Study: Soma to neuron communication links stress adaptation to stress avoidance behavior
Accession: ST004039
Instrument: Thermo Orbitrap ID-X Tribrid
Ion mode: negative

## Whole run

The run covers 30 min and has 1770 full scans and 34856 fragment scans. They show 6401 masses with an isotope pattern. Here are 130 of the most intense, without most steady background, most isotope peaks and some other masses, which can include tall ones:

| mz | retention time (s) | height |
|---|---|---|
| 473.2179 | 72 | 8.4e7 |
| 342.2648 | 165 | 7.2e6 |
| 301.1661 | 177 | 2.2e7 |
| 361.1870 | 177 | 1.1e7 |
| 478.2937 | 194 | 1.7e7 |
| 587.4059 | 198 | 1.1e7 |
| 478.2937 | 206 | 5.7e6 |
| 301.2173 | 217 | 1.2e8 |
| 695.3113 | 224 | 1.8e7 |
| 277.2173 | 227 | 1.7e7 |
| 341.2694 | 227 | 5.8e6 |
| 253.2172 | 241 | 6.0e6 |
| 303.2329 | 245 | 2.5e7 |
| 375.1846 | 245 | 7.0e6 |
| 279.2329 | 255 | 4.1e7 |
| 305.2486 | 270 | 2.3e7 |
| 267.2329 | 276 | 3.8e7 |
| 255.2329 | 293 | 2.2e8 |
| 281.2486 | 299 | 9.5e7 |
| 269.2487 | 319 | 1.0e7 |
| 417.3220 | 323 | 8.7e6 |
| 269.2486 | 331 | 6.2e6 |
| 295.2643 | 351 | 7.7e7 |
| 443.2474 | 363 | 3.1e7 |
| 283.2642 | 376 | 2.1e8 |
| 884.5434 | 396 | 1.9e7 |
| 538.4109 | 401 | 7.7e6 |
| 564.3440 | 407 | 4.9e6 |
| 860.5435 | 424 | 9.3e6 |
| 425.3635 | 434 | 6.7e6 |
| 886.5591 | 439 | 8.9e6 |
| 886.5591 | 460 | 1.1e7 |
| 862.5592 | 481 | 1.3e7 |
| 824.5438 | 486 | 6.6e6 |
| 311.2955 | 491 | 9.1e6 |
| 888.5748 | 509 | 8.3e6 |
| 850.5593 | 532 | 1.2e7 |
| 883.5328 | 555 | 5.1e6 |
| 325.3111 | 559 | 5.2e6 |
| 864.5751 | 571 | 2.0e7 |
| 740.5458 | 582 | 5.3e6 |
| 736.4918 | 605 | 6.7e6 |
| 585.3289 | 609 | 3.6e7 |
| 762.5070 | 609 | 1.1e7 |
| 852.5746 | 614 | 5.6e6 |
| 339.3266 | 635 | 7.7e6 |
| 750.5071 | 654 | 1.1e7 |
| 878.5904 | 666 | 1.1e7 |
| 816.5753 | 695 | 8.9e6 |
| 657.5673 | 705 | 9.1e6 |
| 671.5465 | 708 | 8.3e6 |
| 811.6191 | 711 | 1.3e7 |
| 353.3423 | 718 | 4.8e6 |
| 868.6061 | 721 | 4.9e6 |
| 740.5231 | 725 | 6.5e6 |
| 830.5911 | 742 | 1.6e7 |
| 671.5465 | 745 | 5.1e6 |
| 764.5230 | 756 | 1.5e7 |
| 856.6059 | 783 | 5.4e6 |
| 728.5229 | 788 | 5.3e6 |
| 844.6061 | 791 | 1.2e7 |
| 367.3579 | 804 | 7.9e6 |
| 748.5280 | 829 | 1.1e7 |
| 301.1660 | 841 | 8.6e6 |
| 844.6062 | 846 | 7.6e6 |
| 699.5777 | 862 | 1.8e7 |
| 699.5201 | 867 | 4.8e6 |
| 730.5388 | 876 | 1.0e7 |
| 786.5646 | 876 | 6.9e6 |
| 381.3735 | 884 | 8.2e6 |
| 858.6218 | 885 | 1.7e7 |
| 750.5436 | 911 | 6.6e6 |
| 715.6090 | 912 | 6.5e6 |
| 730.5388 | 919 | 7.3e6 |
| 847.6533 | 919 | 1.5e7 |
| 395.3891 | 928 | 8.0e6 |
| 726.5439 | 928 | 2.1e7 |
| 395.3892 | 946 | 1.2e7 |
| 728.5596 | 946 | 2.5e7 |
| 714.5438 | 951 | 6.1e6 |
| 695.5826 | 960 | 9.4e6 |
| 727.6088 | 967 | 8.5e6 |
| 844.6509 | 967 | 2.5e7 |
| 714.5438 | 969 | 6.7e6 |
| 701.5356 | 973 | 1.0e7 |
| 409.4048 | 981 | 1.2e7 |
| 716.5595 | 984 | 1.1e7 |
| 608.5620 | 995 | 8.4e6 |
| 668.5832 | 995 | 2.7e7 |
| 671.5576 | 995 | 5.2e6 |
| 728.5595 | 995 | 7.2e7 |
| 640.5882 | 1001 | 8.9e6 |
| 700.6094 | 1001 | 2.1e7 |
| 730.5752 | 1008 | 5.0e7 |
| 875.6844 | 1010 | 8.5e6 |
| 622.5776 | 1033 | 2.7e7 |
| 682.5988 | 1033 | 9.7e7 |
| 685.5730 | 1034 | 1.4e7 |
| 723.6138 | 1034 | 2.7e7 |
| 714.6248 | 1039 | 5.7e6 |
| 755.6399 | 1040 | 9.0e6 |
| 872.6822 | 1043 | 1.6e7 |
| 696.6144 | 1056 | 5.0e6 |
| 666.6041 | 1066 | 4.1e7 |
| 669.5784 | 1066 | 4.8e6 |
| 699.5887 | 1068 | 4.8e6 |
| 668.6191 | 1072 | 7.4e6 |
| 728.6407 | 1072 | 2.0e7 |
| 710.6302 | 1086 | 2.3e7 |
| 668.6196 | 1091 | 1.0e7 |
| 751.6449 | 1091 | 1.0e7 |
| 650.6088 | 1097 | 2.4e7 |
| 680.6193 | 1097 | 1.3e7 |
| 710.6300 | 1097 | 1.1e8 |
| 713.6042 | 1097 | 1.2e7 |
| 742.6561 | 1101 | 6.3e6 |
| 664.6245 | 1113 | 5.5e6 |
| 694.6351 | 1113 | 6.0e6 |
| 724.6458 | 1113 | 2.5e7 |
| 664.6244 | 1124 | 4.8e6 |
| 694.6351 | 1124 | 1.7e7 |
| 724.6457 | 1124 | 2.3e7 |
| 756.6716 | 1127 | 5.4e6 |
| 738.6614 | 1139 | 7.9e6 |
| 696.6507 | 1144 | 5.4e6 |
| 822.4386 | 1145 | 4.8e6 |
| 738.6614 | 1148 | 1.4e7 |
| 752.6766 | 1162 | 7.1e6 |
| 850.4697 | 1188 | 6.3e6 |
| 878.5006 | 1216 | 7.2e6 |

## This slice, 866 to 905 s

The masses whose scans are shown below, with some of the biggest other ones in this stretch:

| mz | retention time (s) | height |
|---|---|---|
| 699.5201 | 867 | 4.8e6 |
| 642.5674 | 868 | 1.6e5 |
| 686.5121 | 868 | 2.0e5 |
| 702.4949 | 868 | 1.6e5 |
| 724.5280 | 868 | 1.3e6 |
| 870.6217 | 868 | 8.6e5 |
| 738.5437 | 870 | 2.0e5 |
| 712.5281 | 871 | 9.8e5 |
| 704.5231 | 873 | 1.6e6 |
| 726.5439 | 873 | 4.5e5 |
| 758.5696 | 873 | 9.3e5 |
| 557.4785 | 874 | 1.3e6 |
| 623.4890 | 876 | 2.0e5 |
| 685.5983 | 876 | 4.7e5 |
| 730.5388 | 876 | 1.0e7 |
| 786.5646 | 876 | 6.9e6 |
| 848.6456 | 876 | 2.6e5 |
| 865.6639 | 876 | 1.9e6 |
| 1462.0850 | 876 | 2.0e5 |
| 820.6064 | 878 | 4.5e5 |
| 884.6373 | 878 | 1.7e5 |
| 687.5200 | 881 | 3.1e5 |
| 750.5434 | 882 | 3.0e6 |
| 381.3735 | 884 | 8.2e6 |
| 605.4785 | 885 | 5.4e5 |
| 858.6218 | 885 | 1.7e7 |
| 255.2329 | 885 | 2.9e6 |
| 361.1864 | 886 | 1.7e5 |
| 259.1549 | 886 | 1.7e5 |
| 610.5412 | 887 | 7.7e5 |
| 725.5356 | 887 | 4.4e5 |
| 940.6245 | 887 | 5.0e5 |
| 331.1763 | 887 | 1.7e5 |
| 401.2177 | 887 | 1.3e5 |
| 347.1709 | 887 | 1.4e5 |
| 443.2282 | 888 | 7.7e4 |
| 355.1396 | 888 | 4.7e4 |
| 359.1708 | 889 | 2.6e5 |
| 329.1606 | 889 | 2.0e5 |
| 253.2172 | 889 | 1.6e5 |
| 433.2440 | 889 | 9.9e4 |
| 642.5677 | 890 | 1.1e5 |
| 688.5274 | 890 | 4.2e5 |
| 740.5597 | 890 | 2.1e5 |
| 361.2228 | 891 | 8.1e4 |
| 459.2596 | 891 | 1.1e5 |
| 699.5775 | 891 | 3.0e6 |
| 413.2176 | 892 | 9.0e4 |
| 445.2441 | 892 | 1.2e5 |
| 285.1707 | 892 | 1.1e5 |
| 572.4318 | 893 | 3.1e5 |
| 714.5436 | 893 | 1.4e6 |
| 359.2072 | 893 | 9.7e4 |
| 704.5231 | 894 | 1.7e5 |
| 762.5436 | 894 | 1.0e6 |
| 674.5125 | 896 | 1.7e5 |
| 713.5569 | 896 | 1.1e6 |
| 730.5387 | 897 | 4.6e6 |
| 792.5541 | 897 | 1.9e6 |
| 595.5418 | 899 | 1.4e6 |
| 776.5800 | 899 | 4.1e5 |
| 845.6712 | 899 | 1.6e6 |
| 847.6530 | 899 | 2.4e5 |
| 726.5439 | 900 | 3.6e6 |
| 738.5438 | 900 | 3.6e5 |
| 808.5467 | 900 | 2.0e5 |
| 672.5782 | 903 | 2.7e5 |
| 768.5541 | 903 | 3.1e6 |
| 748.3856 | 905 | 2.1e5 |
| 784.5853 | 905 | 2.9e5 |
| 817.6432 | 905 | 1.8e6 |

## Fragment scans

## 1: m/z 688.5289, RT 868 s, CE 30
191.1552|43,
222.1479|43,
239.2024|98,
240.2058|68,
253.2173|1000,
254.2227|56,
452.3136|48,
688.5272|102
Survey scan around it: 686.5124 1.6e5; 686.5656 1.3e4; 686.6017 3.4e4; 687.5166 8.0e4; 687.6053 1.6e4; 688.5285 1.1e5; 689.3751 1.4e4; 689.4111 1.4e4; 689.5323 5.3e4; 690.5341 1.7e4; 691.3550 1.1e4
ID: Likely formula C38H76NO7P ([M-H]-, ion C38H75NO7P-). Class: Glycerophospholipids.
Peaks: 239.2024 = C15H27O2- | 253.2173 = C16H29O2- | 452.3136 = C22H47NO6P- | 688.5272 = precursor

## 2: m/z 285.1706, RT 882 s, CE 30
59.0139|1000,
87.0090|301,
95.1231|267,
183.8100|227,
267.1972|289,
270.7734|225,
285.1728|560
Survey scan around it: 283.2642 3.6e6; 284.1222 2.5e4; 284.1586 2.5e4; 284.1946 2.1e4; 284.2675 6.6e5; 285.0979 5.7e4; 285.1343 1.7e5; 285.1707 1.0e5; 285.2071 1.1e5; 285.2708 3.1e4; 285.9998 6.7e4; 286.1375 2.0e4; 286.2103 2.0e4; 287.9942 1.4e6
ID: Best ion formula, uncertain: C15H25O5-. This scan alone may not settle the call. The spectrum may be mixed.
Peaks: 59.0139 = C2H3O2- | 87.0090 = C3H3O3- | 285.1728 = precursor

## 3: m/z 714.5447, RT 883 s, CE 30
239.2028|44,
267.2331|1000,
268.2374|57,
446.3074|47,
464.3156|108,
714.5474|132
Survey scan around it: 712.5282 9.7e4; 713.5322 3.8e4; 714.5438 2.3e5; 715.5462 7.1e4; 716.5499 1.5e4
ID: Likely formula C40H78NO7P ([M-H]-, ion C40H77NO7P-). Class: Glycerophospholipids.
Peaks: 267.2331 = C17H31O2- | 464.3156 = C23H47NO6P- | 714.5474 = precursor

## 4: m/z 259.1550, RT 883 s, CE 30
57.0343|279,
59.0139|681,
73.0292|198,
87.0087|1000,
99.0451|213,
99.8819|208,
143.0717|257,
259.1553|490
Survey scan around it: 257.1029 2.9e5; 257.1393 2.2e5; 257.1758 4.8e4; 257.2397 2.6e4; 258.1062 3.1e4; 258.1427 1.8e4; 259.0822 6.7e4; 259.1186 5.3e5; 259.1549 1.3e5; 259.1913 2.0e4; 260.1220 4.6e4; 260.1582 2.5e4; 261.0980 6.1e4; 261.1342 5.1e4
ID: Composition C13H23O5-; not identified further.
Peaks: 57.0343 = C3H5O- | 59.0139 = C2H3O2- | 73.0292 = C3H5O2- | 87.0087 = C3H3O3- | 99.0451 = C5H7O2- | 143.0717 = C7H11O3- | 259.1553 = precursor

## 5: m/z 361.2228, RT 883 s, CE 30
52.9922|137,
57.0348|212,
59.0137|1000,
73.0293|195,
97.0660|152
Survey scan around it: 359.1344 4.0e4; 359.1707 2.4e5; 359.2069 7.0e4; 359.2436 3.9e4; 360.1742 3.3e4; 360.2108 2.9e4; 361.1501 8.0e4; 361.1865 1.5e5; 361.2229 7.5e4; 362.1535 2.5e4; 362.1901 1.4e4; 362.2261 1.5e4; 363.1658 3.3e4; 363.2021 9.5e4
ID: Composition C18H33O7-; not identified further.
Peaks: 57.0348 = C3H5O- | 59.0137 = C2H3O2- | 73.0293 = C3H5O2- | 97.0660 = C6H9O-

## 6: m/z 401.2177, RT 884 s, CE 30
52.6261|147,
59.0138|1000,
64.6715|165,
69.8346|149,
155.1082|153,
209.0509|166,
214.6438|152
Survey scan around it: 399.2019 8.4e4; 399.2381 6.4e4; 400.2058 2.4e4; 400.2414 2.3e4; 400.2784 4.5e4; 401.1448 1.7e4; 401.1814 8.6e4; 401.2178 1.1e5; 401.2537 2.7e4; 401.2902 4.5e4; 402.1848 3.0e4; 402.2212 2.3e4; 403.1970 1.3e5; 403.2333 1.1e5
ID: Composition C20H33O8-; not identified further. The spectrum may be mixed.
Peaks: 59.0138 = C2H3O2- | 155.1082 = C9H15O2-

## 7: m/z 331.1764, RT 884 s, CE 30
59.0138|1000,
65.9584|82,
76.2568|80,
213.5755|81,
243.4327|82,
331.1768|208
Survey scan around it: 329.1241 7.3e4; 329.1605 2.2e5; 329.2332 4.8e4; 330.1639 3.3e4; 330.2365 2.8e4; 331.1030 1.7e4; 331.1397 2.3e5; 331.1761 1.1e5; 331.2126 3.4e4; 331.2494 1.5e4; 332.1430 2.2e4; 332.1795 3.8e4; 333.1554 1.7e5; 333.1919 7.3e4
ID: Composition C16H27O7-; not identified further. This scan alone may not settle the call. The spectrum may be mixed.
Peaks: 59.0138 = C2H3O2- | 331.1768 = precursor

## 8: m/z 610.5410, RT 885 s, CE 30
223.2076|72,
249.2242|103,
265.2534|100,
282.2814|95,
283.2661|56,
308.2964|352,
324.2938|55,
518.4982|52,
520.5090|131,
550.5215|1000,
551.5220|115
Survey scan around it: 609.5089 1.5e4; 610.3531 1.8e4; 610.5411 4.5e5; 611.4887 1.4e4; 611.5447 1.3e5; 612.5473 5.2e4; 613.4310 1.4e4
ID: Likely formula C35H69NO3 ([M+CH3COO]-, ion C37H72NO5-). Class: Sphingolipids.
Peaks: 223.2076 = C15H27O- | 265.2534 = C18H33O- | 308.2964 = C20H38NO- | 520.5090 = C34H66NO2- (loss of C3H6O3) | 550.5215 = C35H68NO3- (loss of C2H4O2)

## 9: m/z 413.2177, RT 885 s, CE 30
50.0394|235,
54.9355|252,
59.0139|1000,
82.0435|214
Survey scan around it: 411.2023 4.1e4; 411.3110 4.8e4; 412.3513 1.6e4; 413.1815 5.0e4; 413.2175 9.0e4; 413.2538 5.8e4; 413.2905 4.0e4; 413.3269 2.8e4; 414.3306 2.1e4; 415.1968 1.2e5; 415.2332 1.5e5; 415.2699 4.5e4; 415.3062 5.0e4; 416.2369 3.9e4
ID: Best ion formula, uncertain: C21H33O8-. The spectrum may be mixed.
Peaks: 59.0139 = C2H3O2-

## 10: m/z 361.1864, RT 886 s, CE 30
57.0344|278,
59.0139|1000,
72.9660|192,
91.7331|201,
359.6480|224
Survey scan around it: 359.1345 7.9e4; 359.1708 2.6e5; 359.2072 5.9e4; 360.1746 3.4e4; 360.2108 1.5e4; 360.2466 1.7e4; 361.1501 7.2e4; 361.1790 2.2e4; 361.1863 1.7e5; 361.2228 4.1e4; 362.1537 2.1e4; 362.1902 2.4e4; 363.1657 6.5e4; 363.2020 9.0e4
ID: Composition C17H29O8-; not identified further.
Peaks: 57.0344 = C3H5O- | 59.0139 = C2H3O2-

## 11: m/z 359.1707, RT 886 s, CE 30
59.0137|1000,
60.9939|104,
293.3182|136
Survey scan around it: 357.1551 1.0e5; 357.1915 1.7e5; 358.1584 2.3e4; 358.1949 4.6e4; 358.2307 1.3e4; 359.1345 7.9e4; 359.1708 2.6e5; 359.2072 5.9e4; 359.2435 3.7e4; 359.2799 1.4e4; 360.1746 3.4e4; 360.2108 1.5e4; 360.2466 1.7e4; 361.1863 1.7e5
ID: Composition C17H27O8-; not identified further.
Peaks: 59.0137 = C2H3O2- | 60.9939 = CHO3-

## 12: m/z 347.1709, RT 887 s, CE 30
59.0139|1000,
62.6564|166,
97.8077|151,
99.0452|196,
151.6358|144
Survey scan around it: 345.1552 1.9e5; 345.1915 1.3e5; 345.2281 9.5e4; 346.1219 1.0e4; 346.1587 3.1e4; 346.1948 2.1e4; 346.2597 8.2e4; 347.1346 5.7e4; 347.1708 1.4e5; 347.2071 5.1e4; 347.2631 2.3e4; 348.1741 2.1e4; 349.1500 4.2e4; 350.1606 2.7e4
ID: Composition C16H27O8-; not identified further.
Peaks: 59.0139 = C2H3O2- | 99.0452 = C5H7O2-

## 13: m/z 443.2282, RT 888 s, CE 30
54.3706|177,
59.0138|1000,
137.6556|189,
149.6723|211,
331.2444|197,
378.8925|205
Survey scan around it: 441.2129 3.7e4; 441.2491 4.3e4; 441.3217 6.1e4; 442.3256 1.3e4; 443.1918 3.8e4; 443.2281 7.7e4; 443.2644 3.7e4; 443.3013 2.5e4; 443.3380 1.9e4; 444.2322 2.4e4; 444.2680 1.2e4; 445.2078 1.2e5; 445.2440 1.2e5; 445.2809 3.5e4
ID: Composition C22H35O9-; not identified further. Another ion of the same compound would help confirm this. The spectrum may be mixed.
Peaks: 59.0138 = C2H3O2-

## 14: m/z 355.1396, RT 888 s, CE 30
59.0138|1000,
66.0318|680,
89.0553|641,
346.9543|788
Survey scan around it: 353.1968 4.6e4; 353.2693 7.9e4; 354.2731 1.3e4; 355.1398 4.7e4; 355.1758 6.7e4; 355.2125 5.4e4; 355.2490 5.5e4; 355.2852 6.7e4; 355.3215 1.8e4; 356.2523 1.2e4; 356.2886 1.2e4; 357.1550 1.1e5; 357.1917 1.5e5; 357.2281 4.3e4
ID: Best ion formula, uncertain: C17H23O8-. The spectrum may be mixed.

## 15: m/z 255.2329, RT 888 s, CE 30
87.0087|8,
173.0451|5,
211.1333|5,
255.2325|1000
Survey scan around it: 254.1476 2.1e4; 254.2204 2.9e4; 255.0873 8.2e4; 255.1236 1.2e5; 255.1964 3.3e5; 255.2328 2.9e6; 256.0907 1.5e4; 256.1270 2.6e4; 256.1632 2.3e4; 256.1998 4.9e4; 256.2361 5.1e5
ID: Best ion formula, uncertain: C16H31O2-. This scan alone may not settle the call.

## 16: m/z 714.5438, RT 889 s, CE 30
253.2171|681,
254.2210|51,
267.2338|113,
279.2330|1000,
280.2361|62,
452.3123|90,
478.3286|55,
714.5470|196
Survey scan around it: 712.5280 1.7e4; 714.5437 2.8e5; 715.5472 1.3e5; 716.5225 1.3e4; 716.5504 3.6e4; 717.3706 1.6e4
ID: Likely formula C40H78NO7P ([M-H]-, ion C40H77NO7P-). Class: Glycerophospholipids.
Peaks: 253.2171 = C16H29O2- | 267.2338 = C17H31O2- | 279.2330 = C18H31O2- | 714.5470 = precursor

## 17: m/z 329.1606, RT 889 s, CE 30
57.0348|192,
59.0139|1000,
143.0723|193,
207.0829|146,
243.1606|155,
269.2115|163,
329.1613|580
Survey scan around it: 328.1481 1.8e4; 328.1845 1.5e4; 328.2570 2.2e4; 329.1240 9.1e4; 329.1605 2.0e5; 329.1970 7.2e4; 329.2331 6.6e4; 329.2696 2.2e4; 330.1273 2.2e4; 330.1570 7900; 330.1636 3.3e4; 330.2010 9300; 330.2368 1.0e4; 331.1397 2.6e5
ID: Best ion formula, uncertain: C16H25O7-. The spectrum may be mixed.
Peaks: 57.0348 = C3H5O- | 59.0139 = C2H3O2- | 143.0723 = C7H11O3- | 243.1606 = C13H23O4- (loss of C3H2O3) | 329.1613 = precursor

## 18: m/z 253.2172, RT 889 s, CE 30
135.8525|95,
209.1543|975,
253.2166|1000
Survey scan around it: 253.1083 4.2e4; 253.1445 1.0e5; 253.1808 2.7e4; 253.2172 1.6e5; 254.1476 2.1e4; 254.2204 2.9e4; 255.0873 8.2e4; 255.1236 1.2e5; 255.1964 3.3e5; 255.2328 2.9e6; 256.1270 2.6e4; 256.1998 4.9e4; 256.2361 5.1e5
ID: Composition C16H29O2-; not identified further. This scan alone may not settle the call. The spectrum may be mixed.
Peaks: 209.1543 = C13H21O2- (loss of C3H8) | 253.2166 = precursor

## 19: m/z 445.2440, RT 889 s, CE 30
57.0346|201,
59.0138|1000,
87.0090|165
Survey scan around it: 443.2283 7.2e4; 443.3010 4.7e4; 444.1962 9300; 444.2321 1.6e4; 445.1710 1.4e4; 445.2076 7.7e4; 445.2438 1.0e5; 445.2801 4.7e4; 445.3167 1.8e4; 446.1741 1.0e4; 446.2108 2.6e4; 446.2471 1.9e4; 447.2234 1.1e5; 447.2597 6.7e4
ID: Best ion formula, uncertain: C22H37O9-. The spectrum may be mixed.
Peaks: 57.0346 = C3H5O- | 59.0138 = C2H3O2- | 87.0090 = C3H3O3-

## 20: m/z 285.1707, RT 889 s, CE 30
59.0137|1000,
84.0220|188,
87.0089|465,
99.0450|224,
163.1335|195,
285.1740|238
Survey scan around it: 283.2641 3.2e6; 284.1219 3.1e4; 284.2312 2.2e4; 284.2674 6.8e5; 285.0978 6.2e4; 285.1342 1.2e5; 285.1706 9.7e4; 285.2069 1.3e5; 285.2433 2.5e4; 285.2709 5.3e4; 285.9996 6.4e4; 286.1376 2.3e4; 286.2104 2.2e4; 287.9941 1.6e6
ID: Likely formula C15H26O5 ([M-H]-, ion C15H25O5-). The spectrum may be mixed.
Peaks: 59.0137 = C2H3O2- | 87.0089 = C3H3O3- | 99.0450 = C5H7O2- | 163.1335 = C8H19O3- | 285.1740 = precursor

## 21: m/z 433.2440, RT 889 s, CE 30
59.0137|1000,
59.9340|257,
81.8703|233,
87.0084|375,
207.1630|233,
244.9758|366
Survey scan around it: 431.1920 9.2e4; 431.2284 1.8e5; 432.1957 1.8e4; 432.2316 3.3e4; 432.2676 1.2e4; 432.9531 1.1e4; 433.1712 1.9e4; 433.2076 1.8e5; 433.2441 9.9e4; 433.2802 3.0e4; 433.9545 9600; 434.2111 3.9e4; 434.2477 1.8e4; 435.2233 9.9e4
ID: Best ion formula, uncertain: C21H37O9-. This scan alone may not settle the call. The spectrum may be mixed.
Peaks: 59.0137 = C2H3O2- | 87.0084 = C3H3O3-

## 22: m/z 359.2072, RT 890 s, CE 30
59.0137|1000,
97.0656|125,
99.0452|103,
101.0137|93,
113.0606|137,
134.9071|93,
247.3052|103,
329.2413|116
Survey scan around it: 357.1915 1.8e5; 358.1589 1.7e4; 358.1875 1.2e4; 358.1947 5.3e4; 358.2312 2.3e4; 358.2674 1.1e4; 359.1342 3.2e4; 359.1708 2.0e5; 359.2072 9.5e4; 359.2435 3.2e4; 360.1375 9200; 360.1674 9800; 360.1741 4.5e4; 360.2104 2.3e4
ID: Best ion formula, uncertain: C18H31O7-. The spectrum may be mixed.
Peaks: 59.0137 = C2H3O2- | 97.0656 = C6H9O- | 99.0452 = C5H7O2- | 113.0606 = C6H9O2-

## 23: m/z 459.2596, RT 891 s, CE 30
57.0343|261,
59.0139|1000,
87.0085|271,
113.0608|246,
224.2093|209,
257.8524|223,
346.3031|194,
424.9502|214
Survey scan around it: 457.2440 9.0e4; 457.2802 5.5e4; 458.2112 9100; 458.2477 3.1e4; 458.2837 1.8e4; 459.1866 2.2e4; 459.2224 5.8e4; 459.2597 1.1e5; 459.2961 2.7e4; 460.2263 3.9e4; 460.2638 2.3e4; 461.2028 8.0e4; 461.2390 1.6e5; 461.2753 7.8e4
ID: Best ion formula, uncertain: C23H39O9-.
Peaks: 57.0343 = C3H5O- | 59.0139 = C2H3O2- | 87.0085 = C3H3O3- | 113.0608 = C6H9O2-

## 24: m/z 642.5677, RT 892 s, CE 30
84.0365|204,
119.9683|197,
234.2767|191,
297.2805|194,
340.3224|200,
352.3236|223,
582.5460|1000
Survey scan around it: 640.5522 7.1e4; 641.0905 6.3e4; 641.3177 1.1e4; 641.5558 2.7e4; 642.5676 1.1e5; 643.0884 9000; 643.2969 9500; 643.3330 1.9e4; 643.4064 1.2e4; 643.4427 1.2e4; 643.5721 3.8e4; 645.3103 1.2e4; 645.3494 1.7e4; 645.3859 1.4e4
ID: Likely formula C36H73NO4 ([M+CH3COO]-, ion C38H76NO6-). Class: Sphingolipids.
Peaks: 297.2805 = C19H37O2- | 340.3224 = C21H42NO2- | 582.5460 = C36H72NO4- (loss of C2H4O2)

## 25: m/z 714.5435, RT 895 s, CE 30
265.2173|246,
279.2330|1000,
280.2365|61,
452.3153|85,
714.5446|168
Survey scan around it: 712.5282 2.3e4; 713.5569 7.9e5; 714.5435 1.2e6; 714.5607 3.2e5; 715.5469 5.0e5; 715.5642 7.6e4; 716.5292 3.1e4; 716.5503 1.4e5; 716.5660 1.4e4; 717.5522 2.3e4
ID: Likely formula C40H78NO7P ([M-H]-, ion C40H77NO7P-). Class: Glycerophospholipids.
Peaks: 265.2173 = C17H29O2- | 279.2330 = C18H31O2- | 452.3153 = C22H47NO6P- | 714.5446 = precursor

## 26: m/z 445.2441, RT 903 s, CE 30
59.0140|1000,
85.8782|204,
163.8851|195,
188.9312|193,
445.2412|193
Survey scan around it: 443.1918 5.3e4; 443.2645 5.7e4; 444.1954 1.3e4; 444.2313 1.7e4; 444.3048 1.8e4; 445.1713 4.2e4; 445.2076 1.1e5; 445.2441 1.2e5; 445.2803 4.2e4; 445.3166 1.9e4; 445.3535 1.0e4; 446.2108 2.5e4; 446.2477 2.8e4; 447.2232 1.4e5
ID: Best ion formula, uncertain: C22H37O9-. This scan alone may not settle the call. The spectrum may be mixed.
Peaks: 59.0140 = C2H3O2- | 445.2412 = precursor

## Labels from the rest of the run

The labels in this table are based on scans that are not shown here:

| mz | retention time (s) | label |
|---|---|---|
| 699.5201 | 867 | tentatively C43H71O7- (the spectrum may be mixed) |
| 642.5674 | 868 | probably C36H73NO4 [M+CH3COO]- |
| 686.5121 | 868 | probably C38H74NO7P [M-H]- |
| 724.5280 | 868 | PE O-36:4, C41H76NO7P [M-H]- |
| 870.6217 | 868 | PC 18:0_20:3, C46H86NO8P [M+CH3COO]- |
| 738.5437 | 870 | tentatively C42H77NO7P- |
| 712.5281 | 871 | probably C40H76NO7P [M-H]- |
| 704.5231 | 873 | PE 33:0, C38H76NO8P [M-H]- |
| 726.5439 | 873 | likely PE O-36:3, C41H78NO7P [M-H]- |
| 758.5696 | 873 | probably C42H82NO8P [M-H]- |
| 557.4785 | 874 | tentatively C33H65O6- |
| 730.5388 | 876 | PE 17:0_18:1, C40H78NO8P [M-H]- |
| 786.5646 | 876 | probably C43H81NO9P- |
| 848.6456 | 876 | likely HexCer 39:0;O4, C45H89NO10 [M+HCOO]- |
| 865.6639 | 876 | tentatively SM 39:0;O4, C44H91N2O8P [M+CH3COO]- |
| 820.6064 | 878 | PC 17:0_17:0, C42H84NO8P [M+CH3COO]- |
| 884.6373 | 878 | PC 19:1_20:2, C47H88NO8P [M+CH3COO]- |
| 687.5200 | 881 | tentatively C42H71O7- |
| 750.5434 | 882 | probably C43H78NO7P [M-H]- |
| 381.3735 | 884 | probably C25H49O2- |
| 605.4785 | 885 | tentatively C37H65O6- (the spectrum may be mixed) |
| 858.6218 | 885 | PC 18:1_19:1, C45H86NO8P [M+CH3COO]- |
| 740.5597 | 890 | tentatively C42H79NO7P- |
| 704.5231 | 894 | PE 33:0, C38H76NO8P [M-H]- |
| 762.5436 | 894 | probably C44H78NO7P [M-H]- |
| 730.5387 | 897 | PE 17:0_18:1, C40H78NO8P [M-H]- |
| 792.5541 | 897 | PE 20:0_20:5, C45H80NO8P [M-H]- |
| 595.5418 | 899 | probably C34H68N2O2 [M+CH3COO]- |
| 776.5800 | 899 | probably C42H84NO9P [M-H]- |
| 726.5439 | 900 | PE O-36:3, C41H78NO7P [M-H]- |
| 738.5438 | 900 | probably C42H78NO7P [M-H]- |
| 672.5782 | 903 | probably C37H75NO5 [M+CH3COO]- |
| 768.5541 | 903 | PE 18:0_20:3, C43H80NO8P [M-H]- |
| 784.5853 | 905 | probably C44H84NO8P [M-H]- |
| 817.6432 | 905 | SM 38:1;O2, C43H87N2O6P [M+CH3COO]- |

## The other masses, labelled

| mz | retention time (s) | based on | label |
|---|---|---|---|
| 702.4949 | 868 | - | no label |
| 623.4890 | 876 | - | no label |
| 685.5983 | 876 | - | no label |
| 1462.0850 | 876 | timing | probably [2M-H]- of the molecule that gives 730.5388 (PE 17:0_18:1) |
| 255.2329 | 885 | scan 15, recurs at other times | tentatively C16H31O2- (perhaps background, or a peak's tail) |
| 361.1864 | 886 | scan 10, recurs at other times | C17H29O8- (perhaps background, or a peak's tail) |
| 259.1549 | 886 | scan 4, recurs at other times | C13H23O5- (perhaps background, or a peak's tail) |
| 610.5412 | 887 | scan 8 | probably C35H69NO3 [M+CH3COO]- |
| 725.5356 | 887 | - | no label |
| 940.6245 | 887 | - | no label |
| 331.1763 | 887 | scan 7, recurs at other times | probably C16H27O7- (the spectrum may be mixed) (perhaps background, or a peak's tail) |
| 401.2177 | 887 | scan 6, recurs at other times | C20H33O8- (the spectrum may be mixed) (perhaps background, or a peak's tail) |
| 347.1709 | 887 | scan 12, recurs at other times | C16H27O8- (perhaps background, or a peak's tail) |
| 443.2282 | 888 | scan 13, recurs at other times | probably C22H35O9- (the spectrum may be mixed) (perhaps background, or a peak's tail) |
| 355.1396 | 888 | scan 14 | tentatively C17H23O8- (the spectrum may be mixed) |
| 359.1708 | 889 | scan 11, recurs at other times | C17H27O8- (perhaps background, or a peak's tail) |
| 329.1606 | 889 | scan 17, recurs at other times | tentatively C16H25O7- (the spectrum may be mixed) (perhaps background, or a peak's tail) |
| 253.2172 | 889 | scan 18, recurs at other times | probably C16H29O2- (the spectrum may be mixed) (perhaps background, or a peak's tail) |
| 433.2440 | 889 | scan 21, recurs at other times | tentatively C21H37O9- (the spectrum may be mixed) (perhaps background, or a peak's tail) |
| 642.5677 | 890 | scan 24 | probably C36H73NO4 [M+CH3COO]- |
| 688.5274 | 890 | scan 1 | probably C38H76NO7P [M-H]- |
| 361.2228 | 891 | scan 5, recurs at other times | C18H33O7- (perhaps background, or a peak's tail) |
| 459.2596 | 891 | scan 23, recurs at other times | tentatively C23H39O9- (perhaps background, or a peak's tail) |
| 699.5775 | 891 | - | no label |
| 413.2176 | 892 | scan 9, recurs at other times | tentatively C21H33O8- (the spectrum may be mixed) (perhaps background, or a peak's tail) |
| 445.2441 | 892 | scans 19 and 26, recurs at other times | tentatively C22H37O9- (the spectrum may be mixed) (perhaps background, or a peak's tail) |
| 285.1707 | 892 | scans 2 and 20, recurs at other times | probably C15H26O5 [M-H]- (the spectrum may be mixed) (perhaps background, or a peak's tail) |
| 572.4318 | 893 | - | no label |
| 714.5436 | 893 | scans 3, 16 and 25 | probably C40H78NO7P [M-H]- |
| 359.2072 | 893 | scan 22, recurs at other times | tentatively C18H31O7- (the spectrum may be mixed) (perhaps background, or a peak's tail) |
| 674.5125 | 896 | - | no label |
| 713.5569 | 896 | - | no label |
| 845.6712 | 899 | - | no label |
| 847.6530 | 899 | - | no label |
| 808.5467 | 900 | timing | probably [M-H+CH3COONa]- of the molecule that gives 726.5439 (PE O-36:3) |
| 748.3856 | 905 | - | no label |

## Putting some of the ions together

- At 876 s, 2 masses probably come from one molecule, PE 17:0_18:1 (C40H78NO8P): 730.5388 [M-H]- and 1462.0850 [2M-H]-.
- At 900 s, 2 masses probably come from one molecule, PE O-36:3 (C41H78NO7P): 726.5439 [M-H]- and 808.5467 [M-H+CH3COONa]-.